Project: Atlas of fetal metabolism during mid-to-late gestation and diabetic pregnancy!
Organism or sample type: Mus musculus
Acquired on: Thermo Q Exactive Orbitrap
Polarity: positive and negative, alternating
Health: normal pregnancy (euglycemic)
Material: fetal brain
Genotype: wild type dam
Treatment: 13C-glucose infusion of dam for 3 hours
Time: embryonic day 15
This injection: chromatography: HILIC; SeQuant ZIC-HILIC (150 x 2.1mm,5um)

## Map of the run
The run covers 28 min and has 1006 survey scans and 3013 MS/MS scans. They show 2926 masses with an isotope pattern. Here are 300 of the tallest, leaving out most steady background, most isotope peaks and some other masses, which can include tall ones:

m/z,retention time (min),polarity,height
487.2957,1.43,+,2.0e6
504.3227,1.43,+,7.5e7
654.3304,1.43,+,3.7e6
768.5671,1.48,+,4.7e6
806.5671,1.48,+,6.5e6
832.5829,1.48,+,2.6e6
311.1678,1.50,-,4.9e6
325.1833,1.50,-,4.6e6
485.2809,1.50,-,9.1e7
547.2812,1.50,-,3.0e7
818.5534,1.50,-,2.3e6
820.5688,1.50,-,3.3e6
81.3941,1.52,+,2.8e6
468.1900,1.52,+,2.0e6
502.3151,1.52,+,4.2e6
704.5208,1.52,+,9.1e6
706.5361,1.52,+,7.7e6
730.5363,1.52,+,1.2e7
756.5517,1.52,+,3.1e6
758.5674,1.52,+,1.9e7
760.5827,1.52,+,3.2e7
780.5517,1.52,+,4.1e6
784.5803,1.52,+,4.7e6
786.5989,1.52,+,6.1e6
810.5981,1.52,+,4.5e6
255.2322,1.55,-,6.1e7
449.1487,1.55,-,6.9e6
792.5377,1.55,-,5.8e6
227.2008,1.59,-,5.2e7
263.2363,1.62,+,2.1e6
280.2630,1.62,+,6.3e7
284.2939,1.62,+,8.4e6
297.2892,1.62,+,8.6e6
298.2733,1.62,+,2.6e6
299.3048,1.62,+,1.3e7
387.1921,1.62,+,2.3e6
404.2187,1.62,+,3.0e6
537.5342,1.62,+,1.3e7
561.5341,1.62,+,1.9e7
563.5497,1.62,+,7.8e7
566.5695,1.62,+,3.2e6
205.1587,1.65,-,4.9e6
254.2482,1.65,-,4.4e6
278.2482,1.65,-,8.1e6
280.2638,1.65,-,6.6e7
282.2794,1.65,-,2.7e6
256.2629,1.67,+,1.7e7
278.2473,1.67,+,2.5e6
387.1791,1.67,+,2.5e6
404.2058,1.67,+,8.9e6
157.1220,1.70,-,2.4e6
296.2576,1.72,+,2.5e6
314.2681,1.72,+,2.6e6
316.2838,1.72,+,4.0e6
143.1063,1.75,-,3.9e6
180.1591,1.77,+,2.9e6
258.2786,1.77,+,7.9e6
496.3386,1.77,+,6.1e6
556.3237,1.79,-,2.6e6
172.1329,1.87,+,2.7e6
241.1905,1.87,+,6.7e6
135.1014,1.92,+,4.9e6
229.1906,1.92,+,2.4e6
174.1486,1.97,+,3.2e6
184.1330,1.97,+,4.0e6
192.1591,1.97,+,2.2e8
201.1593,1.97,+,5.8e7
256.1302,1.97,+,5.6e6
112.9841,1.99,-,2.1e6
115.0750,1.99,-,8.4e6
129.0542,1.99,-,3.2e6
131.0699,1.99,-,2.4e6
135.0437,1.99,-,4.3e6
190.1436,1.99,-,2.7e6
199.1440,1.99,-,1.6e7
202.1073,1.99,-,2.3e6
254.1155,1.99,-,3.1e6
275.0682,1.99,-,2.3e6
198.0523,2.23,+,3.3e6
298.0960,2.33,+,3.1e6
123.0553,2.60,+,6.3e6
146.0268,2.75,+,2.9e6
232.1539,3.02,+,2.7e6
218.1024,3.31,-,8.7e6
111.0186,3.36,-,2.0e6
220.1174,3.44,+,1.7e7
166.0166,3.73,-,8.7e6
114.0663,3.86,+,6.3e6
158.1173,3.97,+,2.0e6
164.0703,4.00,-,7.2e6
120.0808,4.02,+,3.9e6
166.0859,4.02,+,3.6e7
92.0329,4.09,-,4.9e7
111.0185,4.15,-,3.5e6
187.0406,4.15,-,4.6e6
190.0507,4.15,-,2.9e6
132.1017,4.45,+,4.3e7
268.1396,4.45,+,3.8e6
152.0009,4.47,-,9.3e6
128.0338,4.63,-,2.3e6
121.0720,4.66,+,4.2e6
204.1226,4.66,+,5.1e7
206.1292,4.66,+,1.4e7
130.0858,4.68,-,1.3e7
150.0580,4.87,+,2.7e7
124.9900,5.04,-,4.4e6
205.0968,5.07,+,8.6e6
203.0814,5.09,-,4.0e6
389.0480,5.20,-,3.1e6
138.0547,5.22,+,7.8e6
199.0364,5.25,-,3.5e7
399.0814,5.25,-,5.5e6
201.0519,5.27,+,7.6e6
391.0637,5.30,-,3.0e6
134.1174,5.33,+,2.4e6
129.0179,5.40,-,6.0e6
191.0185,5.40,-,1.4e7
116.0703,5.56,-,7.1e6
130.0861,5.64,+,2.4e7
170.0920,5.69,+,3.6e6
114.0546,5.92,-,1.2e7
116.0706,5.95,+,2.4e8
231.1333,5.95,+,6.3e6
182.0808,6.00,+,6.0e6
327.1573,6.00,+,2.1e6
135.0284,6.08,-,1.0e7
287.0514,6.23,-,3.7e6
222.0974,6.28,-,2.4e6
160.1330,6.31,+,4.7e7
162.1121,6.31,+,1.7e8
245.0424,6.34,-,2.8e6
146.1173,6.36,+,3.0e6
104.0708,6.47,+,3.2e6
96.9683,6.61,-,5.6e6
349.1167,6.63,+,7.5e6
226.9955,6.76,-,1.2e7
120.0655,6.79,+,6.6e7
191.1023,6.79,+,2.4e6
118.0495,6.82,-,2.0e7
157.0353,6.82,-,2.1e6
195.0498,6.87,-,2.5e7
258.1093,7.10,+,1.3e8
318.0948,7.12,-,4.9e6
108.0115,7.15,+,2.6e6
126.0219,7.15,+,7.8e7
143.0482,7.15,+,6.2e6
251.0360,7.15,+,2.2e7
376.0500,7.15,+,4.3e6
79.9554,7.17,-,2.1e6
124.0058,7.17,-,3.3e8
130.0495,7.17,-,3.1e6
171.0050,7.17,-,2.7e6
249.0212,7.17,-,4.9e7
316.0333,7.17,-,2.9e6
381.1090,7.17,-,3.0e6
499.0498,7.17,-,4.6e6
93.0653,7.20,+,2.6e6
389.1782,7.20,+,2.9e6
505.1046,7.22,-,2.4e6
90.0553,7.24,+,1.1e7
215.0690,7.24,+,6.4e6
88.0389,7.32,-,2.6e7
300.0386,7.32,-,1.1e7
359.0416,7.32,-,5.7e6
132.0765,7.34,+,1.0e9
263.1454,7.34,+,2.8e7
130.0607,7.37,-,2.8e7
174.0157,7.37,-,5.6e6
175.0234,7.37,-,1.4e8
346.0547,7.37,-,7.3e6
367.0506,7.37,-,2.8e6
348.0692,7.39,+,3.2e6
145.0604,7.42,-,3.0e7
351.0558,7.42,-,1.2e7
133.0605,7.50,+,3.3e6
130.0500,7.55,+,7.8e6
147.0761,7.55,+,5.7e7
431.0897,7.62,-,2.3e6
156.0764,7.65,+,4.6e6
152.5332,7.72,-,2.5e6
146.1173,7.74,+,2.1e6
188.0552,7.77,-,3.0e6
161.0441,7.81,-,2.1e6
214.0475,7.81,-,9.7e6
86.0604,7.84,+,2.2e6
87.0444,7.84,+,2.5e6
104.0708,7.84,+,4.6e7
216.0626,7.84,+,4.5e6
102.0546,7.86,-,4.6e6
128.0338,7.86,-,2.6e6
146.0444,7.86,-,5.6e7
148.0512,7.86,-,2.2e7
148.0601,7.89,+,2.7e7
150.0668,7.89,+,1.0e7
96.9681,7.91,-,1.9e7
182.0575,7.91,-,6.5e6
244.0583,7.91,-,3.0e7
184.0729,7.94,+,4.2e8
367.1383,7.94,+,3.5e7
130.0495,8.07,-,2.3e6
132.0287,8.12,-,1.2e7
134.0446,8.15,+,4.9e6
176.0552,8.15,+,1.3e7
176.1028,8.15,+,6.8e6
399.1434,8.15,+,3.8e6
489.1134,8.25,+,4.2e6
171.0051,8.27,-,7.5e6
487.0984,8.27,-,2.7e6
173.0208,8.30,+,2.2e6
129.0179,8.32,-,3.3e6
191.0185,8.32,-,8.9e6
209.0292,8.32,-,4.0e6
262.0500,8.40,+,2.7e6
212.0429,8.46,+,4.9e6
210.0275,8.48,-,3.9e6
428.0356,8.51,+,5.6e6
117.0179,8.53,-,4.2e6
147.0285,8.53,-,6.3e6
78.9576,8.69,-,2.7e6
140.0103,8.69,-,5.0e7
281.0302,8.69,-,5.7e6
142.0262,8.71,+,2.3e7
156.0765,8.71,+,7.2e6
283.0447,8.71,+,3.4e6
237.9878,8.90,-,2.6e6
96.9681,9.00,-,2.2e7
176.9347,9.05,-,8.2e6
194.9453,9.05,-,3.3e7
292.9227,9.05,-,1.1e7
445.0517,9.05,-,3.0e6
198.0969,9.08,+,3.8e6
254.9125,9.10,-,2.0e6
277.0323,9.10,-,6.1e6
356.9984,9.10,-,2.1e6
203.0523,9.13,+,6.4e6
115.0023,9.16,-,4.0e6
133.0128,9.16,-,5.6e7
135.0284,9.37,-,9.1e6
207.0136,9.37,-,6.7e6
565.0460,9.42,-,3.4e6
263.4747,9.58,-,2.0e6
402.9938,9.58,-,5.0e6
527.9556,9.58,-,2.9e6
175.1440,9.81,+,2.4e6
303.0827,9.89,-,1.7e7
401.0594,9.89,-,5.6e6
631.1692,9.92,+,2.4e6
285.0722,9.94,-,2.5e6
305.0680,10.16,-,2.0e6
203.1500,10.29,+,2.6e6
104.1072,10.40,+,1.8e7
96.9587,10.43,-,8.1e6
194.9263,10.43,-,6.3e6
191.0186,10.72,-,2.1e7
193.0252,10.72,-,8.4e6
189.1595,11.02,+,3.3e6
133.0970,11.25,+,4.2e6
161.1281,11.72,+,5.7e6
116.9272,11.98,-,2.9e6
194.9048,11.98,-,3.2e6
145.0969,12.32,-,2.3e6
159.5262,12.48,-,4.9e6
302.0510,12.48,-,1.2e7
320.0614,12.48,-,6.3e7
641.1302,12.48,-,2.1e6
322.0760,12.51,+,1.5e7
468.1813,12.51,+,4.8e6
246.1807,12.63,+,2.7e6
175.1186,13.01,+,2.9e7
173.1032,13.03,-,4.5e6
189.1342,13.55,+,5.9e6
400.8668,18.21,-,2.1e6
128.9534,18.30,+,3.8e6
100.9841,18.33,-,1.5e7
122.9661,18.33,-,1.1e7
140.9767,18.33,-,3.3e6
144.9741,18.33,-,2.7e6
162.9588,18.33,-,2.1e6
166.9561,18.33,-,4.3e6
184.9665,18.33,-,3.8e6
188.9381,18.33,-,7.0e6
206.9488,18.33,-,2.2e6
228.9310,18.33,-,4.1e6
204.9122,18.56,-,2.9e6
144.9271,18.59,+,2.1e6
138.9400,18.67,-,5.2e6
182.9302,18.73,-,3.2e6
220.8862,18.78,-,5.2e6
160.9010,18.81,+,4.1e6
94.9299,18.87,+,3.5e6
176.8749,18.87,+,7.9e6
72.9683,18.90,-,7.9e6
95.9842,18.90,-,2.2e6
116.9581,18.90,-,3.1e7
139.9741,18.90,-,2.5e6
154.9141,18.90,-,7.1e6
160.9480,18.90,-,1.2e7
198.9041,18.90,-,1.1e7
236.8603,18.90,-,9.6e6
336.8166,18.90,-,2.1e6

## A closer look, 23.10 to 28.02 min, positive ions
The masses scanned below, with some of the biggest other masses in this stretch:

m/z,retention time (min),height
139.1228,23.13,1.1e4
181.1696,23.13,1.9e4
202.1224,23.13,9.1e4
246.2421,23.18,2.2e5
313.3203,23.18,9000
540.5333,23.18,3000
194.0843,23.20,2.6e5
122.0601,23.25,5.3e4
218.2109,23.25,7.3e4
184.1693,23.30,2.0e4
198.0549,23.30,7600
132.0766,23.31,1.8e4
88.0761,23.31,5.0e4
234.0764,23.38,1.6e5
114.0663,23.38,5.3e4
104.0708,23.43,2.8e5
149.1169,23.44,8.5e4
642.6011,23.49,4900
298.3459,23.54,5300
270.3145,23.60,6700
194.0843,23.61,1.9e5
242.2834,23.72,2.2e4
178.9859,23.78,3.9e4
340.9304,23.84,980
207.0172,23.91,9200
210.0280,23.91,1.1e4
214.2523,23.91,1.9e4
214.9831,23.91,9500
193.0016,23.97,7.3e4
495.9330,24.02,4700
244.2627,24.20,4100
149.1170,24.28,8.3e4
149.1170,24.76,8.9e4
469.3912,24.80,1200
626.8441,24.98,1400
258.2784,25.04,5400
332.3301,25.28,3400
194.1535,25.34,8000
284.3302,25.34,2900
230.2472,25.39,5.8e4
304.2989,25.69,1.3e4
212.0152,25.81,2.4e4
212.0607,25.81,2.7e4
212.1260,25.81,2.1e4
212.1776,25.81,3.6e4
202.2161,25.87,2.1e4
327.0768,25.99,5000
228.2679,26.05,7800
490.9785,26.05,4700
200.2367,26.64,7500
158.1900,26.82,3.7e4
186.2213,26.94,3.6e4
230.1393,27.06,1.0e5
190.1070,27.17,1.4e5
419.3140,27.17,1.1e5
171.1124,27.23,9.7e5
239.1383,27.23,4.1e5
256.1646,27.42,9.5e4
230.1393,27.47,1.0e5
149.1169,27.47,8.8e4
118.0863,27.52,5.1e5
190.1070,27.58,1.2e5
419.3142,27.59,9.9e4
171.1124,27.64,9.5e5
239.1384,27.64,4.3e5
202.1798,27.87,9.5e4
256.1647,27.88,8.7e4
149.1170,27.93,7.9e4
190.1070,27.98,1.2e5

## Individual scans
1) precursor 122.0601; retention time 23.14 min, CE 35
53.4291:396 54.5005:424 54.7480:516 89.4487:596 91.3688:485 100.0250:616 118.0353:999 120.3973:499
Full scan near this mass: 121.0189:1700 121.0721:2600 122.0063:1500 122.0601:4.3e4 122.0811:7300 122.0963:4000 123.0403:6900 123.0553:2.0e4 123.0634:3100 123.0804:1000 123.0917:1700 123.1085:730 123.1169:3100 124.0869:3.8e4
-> Ion formula probably C7H8NO+. A better scan would help confirm this. Much of the strong signal is not assigned to this ion.

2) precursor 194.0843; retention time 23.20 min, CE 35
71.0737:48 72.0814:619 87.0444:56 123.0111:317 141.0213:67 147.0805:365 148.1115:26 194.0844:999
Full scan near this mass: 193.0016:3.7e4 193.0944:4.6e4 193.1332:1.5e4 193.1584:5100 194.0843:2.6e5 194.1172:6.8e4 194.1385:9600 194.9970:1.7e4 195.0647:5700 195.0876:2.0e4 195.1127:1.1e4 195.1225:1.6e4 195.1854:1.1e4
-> Likely formula C7H17NO4S ([M+H-H2O]+, ion C7H16NO3S+). A better scan would help confirm this.
Candidates for C7H17NO4S [M+H-H2O]+, with the chance of each:
3-[2-hydroxypropyl(methyl)amino]propane-1-sulfonic acid, CC(O)CN(C)CCCS(=O)(=O)O (0.32)
something else (0.68)
Peak formulas, by exact mass:
72.0814 C4H10N+
87.0444 C4H7O2+
123.0111 C3H7O3S+
194.0844 C7H16NO3S+ (precursor)

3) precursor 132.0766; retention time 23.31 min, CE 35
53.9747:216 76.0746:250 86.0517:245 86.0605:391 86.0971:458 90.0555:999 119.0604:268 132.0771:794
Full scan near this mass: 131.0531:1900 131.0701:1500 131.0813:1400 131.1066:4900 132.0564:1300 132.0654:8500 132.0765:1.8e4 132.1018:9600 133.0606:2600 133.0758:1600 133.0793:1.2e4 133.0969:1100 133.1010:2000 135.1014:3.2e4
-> Small ions: 90.0555 C3H8NO2+, 86.0605 C4H8NO+. The spectrum may be mixed.

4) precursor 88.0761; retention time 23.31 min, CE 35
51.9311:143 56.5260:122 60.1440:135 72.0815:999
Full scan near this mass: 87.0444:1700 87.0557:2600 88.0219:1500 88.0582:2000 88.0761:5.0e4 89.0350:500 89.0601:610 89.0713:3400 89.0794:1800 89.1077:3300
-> Ion formula probably C4H10NO+.

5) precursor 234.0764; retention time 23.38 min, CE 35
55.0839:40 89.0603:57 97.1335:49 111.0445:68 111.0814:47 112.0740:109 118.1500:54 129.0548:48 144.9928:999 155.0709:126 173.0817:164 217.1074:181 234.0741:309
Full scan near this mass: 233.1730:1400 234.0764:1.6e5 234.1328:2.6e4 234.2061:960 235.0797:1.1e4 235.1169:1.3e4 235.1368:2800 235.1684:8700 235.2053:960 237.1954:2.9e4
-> [M+Na]+ of C7H17NO4S; best candidate, uncertain: C[N+](C)(CCO)CCCS(=O)(=O)[O-]. Likely class: Organic sulfonic acids and derivatives.
Candidates for C7H17NO4S [M+Na]+, with the chance of each:
C[N+](C)(CCO)CCCS(=O)(=O)[O-] (0.58)
something else (0.42)
Peak formulas, by exact mass:
89.0603 C4H9O2+
111.0445 C6H7O2+
111.0814 C7H11O+
112.0740 C4H11NNaO+
129.0548 C6H9O3+
144.9928 C3H6NaO3S+

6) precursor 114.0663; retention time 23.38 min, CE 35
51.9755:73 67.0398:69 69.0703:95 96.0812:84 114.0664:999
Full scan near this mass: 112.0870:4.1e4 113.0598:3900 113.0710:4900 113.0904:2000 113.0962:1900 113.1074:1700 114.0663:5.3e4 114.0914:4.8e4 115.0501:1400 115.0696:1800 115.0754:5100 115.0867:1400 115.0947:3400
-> Composition C4H8N3O+; not identified further. A better scan would help confirm this. The spectrum may be mixed.

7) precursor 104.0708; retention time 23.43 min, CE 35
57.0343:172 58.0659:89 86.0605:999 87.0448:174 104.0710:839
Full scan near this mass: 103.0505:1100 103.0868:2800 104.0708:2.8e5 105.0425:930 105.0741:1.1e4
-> [M+H]+ of C4H9NO2; best candidate, uncertain: 3-aminoisobutanoic acid, CC(CN)C(=O)O.
Candidates for C4H9NO2 [M+H]+, with the chance of each:
3-aminoisobutanoic acid, CC(CN)C(=O)O (0.62)
something else (0.38)
Peak formulas, by exact mass:
57.0343 C3H5O+
58.0659 C3H8N+
86.0605 C4H8NO+
87.0448 C4H7O2+
104.0710 C4H10NO2+ (precursor)

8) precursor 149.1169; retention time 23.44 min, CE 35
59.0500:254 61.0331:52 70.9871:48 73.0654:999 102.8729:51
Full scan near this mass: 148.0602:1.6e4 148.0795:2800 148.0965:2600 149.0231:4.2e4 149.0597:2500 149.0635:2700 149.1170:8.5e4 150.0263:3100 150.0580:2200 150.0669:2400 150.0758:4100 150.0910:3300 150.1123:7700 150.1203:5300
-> Likely formula C7H16O3 ([M+H]+, ion C7H17O3+).
Candidates for C7H16O3 [M+H]+, with the chance of each:
1-(1-methoxypropan-2-yloxy)propan-2-ol, COCC(C)OCC(C)O (0.10)
something else (0.90)
Peak formulas, by exact mass:
59.0500 C3H7O+
73.0654 C4H9O+

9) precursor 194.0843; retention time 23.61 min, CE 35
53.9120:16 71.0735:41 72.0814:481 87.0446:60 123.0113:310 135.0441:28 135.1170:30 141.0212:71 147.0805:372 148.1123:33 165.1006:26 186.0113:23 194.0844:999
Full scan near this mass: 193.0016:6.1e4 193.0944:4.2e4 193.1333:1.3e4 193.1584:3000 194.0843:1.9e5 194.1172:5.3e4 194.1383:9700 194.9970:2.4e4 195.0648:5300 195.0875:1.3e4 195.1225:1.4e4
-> Likely formula C7H17NO4S ([M+H-H2O]+, ion C7H16NO3S+). A better scan would help confirm this.
Candidates for C7H17NO4S [M+H-H2O]+, with the chance of each:
3-[2-hydroxypropyl(methyl)amino]propane-1-sulfonic acid, CC(O)CN(C)CCCS(=O)(=O)O (0.32)
something else (0.68)
Peak formulas, by exact mass:
72.0814 C4H10N+
87.0446 C4H7O2+
123.0113 C3H7O3S+
194.0844 C7H16NO3S+ (precursor)

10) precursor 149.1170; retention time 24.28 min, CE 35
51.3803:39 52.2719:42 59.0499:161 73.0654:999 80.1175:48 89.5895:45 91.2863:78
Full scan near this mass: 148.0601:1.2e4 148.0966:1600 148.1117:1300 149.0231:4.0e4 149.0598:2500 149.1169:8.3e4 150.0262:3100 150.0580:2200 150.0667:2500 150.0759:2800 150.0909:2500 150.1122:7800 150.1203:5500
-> Likely formula C7H16O3 ([M+H]+, ion C7H17O3+). Likely class: Organooxygen compounds.
Candidates for C7H16O3 [M+H]+, with the chance of each:
1-(1-methoxypropan-2-yloxy)propan-2-ol, COCC(C)OCC(C)O (0.21)
2-(2-methoxypropoxy)propan-1-ol, COC(C)COC(C)CO (0.03)
something else (0.76)
Peak formulas, by exact mass:
59.0499 C3H7O+
73.0654 C4H9O+

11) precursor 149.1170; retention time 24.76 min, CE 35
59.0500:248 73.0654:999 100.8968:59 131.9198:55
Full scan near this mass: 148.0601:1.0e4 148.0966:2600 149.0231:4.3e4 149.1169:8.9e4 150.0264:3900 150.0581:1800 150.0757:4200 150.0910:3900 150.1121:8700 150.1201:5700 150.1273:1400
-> Likely formula C7H16O3 ([M+H]+, ion C7H17O3+).
Peak formulas, by exact mass:
59.0500 C3H7O+
73.0654 C4H9O+

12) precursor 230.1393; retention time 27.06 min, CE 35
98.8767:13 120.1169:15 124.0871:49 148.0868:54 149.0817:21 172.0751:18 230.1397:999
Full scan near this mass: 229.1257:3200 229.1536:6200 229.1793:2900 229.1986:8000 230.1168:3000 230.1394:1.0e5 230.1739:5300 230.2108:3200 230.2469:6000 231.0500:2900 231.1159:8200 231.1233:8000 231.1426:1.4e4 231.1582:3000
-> Ion formula probably C12H16N5+.
Peak formulas, by exact mass:
124.0871 C6H10N3+
148.0868 C8H10N3+
149.0817 C7H9N4+
172.0751 C9H8N4+•
230.1397 C12H16N5+ (precursor)

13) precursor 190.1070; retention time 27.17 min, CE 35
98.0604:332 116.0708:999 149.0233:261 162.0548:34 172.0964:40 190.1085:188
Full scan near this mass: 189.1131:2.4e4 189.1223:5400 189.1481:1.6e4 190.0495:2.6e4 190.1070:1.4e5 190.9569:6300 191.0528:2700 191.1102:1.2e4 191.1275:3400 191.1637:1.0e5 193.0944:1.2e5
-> Composition C8H16NO4+; not identified further.
Peak formulas, by exact mass:
98.0604 C5H8NO+
116.0708 C5H10NO2+
190.1085 C8H16NO4+ (precursor)

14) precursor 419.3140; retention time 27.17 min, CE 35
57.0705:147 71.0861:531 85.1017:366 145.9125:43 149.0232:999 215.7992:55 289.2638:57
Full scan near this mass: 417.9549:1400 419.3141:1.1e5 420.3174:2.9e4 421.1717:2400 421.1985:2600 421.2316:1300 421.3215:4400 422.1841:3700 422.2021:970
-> The ion is best explained as C26H43O4+.
Peak formulas, by exact mass:
57.0705 C4H9+
71.0861 C5H11+
85.1017 C6H13+
149.0232 C8H5O3+

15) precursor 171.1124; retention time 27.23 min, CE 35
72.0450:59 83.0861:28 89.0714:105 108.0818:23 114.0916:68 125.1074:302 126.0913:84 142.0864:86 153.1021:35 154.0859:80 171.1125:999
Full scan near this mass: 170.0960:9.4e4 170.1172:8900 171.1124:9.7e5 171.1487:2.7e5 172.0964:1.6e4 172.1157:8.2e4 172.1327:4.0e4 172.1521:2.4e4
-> Composition C8H15N2O2+; not identified further.
Candidates for C8H14N2O2 [M+H]+, with the chance of each:
1,5-diazecane-2,6-dione, O=C1CCCCNC(=O)CCN1 (0.10)
something else (0.90)
Peak formulas, by exact mass:
72.0450 C3H6NO+
83.0861 C6H11+
89.0714 C3H9N2O+
108.0818 C7H10N+
114.0916 C6H12NO+
125.1074 C7H13N2+
126.0913 C7H12NO+
142.0864 C7H12NO2+
153.1021 C8H13N2O+
154.0859 C8H12NO2+
171.1125 C8H15N2O2+ (precursor)

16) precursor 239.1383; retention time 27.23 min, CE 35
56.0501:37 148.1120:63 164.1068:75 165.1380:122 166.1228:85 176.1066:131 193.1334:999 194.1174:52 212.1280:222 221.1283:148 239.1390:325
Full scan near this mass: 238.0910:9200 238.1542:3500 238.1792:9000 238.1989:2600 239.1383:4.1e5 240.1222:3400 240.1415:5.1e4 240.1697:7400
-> Composition C12H19N2O3+; not identified further. Likely class: Carboxylic acids and derivatives.
Candidates for C12H18N2O3 [M+H]+, with the chance of each:
O=C(O)C1C2CNCC(C2)C2CCCC(=O)N21 (0.04)
2-amino-6-(2-formyl-5-methylpyrrol-1-yl)hexanoic acid, Cc1ccc(C=O)n1CCCCC(N)C(=O)O (in silico) (0.04)
O=C(O)C1CC2(CN1)CC1(CCCC1)NC2=O (0.03)
something else (0.89)
Peak formulas, by exact mass:
148.1120 C10H14N+
164.1068 C10H14NO+
165.1380 C10H17N2+
166.1228 C10H16NO+
176.1066 C11H14NO+
193.1334 C11H17N2O+
194.1174 C11H16NO2+
212.1280 C11H18NO3+
221.1283 C12H17N2O2+
239.1390 C12H19N2O3+ (precursor)

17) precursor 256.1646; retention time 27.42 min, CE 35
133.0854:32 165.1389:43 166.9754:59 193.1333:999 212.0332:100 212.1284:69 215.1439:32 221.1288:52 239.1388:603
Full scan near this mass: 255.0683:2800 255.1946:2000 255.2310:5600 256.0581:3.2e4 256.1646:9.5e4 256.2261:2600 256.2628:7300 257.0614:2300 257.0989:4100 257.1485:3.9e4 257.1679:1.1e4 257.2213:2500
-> Likely formula C12H18N2O3 ([M+NH4]+, ion C12H22N3O3+).
Peak formulas, by exact mass:
165.1389 C10H17N2+
193.1333 C11H17N2O+
212.1284 C11H18NO3+
221.1288 C12H17N2O2+
239.1388 C12H19N2O3+

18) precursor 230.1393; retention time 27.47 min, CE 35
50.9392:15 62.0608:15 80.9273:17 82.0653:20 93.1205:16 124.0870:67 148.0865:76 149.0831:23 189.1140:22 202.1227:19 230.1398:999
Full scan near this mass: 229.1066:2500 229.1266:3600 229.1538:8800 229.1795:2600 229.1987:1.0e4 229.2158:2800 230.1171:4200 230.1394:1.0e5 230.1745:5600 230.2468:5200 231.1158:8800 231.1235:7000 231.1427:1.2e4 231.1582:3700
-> Composition C12H16N5+; not identified further. Likely class: Diazines.
Peak formulas, by exact mass:
82.0653 C5H8N+
124.0870 C6H10N3+
148.0865 C8H10N3+
149.0831 C7H9N4+
189.1140 C10H13N4+
230.1398 C12H16N5+ (precursor)

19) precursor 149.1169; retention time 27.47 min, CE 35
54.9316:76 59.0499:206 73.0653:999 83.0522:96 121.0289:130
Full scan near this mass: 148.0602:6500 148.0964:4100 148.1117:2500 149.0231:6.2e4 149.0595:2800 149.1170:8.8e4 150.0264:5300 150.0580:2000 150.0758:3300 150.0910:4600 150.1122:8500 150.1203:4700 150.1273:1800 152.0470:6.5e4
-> Likely formula C7H16O3 ([M+H]+, ion C7H17O3+).
Candidates for C7H16O3 [M+H]+, with the chance of each:
1-(1-methoxypropan-2-yloxy)propan-2-ol, COCC(C)OCC(C)O (0.21)
2-(2-methoxypropoxy)propan-1-ol, COC(C)COC(C)CO (0.03)
something else (0.76)
Peak formulas, by exact mass:
59.0499 C3H7O+
73.0653 C4H9O+

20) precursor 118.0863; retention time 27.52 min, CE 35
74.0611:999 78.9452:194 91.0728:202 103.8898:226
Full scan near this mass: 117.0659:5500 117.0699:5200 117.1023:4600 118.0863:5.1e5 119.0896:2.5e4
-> Ion formula probably C5H12NO2+.

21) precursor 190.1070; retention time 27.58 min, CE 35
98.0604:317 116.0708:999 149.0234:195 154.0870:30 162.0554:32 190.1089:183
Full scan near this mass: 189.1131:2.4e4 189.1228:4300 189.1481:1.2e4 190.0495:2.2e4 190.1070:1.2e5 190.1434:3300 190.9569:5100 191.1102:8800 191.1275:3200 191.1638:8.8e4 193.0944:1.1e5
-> Composition C8H16NO4+; not identified further. Likely class: Carboxylic acids and derivatives.
Peak formulas, by exact mass:
98.0604 C5H8NO+
116.0708 C5H10NO2+
190.1089 C8H16NO4+ (precursor)

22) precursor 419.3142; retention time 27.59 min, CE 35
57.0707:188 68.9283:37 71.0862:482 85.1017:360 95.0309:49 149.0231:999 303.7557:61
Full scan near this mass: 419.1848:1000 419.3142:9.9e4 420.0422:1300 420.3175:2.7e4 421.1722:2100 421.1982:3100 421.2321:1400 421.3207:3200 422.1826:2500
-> Precursor ion composition C26H43O4+; no structure assigned.
Peak formulas, by exact mass:
57.0707 C4H9+
71.0862 C5H11+
85.1017 C6H13+
149.0231 C8H5O3+

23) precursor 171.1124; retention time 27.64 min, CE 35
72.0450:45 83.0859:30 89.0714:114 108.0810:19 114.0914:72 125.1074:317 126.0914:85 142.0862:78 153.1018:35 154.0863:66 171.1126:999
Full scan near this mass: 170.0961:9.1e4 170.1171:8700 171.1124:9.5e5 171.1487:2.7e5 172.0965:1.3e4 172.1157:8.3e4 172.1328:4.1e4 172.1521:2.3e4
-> Composition C8H15N2O2+; not identified further.
Candidates for C8H14N2O2 [M+H]+, with the chance of each:
1,5-diazecane-2,6-dione, O=C1CCCCNC(=O)CCN1 (0.10)
something else (0.90)
Peak formulas, by exact mass:
72.0450 C3H6NO+
83.0859 C6H11+
89.0714 C3H9N2O+
108.0810 C7H10N+
114.0914 C6H12NO+
125.1074 C7H13N2+
126.0914 C7H12NO+
142.0862 C7H12NO2+
153.1018 C8H13N2O+
154.0863 C8H12NO2+
171.1126 C8H15N2O2+ (precursor)

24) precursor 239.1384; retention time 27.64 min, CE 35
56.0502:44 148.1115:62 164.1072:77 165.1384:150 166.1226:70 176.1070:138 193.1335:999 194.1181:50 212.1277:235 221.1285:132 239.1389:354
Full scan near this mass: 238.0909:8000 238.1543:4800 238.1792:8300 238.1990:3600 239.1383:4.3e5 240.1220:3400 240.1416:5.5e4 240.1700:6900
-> Composition C12H19N2O3+; not identified further.
Candidates for C12H18N2O3 [M+H]+, with the chance of each:
O=C(O)C1C2CNCC(C2)C2CCCC(=O)N21 (0.04)
2-amino-6-(2-formyl-5-methylpyrrol-1-yl)hexanoic acid, Cc1ccc(C=O)n1CCCCC(N)C(=O)O (in silico) (0.04)
O=C(O)C1CC2(CN1)CC1(CCCC1)NC2=O (0.03)
something else (0.89)
Peak formulas, by exact mass:
56.0502 C3H6N+
148.1115 C10H14N+
164.1072 C10H14NO+
165.1384 C10H17N2+
166.1226 C10H16NO+
176.1070 C11H14NO+
193.1335 C11H17N2O+
194.1181 C11H16NO2+
212.1277 C11H18NO3+
221.1285 C12H17N2O2+
239.1389 C12H19N2O3+ (precursor)

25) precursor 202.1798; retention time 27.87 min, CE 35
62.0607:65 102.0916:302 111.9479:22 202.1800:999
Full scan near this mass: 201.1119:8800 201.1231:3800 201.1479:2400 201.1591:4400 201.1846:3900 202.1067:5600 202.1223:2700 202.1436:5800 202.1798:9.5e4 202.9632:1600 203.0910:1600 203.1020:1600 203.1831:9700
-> Composition C11H24NO2+; not identified further.
Candidates for C11H23NO2 [M+H]+, with the chance of each:
4-Hydroxy-1-(2-hydroxyethyl)-2,2,6,6-tetramethylpiperidine, CC1(C)CC(O)CC(C)(C)N1CCO (0.35)
something else (0.65)
Peak formulas, by exact mass:
62.0607 C2H8NO+
102.0916 C5H12NO+
202.1800 C11H24NO2+ (precursor)

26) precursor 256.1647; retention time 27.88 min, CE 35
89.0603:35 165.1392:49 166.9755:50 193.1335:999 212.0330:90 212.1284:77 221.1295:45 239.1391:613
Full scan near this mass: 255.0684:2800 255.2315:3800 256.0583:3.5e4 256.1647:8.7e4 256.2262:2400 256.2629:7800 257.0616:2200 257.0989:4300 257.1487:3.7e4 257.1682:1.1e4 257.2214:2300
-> Likely formula C12H18N2O3 ([M+NH4]+, ion C12H22N3O3+).
Peak formulas, by exact mass:
165.1392 C10H17N2+
193.1335 C11H17N2O+
212.1284 C11H18NO3+
221.1295 C12H17N2O2+
239.1391 C12H19N2O3+

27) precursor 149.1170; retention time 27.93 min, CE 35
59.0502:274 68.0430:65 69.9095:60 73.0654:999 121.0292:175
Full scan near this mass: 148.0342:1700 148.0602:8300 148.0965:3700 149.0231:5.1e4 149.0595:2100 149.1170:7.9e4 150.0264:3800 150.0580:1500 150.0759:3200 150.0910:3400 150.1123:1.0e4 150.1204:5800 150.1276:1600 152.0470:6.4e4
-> Composition C7H17O3+; not identified further. A better scan would help confirm this.
Peak formulas, by exact mass:
73.0654 C4H9O+

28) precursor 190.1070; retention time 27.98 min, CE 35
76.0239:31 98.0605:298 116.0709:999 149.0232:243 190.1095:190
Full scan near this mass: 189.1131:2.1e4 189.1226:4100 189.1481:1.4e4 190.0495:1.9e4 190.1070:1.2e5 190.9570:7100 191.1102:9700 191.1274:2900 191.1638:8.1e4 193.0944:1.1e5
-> Composition C8H16NO4+; not identified further.
Peak formulas, by exact mass:
98.0605 C5H8NO+
116.0709 C5H10NO2+
190.1095 C8H16NO4+ (precursor)

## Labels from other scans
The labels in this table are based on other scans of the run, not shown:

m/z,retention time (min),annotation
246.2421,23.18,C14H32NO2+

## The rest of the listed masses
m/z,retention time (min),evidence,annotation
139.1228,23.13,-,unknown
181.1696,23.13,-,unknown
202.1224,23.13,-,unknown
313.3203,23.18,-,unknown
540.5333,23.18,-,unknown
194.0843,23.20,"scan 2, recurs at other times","probably C7H17NO4S [M+H-H2O]+ (perhaps background, or a peak's tail)"
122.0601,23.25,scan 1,tentatively C7H8NO+ (the spectrum may be mixed)
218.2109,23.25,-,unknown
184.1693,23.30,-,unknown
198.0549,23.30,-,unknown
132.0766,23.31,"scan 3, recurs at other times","unknown (perhaps background, or a peak's tail)"
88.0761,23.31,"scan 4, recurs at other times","tentatively C4H10NO+ (perhaps background, or a peak's tail)"
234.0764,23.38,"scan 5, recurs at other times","tentatively C[N+](C)(CCO)CCCS(=O)(=O)[O-], C7H17NO4S [M+Na]+, usually a lab contaminant (perhaps background, or a peak's tail)"
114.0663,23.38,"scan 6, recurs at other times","probably C4H8N3O+ (the spectrum may be mixed) (perhaps background, or a peak's tail)"
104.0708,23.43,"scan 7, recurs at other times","tentatively 3-aminoisobutanoic acid, C4H9NO2 [M+H]+ (perhaps background, or a peak's tail)"
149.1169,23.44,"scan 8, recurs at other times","probably C7H16O3 [M+H]+ (perhaps background, or a peak's tail)"
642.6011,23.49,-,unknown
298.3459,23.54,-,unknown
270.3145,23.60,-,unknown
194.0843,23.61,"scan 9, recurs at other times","probably C7H17NO4S [M+H-H2O]+ (perhaps background, or a peak's tail)"
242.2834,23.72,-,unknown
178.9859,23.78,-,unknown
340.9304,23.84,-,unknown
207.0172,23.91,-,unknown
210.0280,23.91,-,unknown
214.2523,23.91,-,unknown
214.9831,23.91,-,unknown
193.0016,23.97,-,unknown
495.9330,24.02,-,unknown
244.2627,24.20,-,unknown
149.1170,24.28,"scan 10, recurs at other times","probably C7H16O3 [M+H]+ (perhaps background, or a peak's tail)"
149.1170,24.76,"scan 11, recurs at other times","probably C7H16O3 [M+H]+ (perhaps background, or a peak's tail)"
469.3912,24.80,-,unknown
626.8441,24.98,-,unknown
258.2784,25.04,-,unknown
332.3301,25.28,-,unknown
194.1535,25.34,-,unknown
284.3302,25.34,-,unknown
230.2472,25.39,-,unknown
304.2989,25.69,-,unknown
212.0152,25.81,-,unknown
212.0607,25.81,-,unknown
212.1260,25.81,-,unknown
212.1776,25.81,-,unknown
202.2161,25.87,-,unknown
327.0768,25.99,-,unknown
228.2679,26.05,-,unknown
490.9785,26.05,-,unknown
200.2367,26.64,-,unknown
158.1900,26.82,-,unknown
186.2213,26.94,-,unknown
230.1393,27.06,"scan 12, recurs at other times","tentatively C12H16N5+ (perhaps background, or a peak's tail)"
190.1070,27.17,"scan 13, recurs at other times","C8H16NO4+ (perhaps background, or a peak's tail)"
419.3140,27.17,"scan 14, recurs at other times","C26H43O4+ (perhaps background, or a peak's tail)"
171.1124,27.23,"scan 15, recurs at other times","C8H15N2O2+ (perhaps background, or a peak's tail)"
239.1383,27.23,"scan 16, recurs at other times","C12H19N2O3+ (perhaps background, or a peak's tail)"
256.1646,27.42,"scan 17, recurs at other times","probably C12H18N2O3 [M+NH4]+ (perhaps background, or a peak's tail)"
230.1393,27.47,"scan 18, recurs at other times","C12H16N5+ (perhaps background, or a peak's tail)"
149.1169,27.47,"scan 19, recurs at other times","probably C7H16O3 [M+H]+ (perhaps background, or a peak's tail)"
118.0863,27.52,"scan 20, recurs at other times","tentatively C5H12NO2+ (perhaps background, or a peak's tail)"
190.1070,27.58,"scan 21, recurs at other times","C8H16NO4+ (perhaps background, or a peak's tail)"
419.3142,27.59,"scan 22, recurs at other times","C26H43O4+ (perhaps background, or a peak's tail)"
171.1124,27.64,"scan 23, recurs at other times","C8H15N2O2+ (perhaps background, or a peak's tail)"
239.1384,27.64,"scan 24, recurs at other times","C12H19N2O3+ (perhaps background, or a peak's tail)"
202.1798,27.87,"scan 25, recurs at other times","C11H24NO2+ (perhaps background, or a peak's tail)"
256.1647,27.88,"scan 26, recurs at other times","probably C12H18N2O3 [M+NH4]+ (perhaps background, or a peak's tail)"
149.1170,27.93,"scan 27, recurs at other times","probably C7H17O3+ (perhaps background, or a peak's tail)"
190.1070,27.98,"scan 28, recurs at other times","C8H16NO4+ (perhaps background, or a peak's tail)"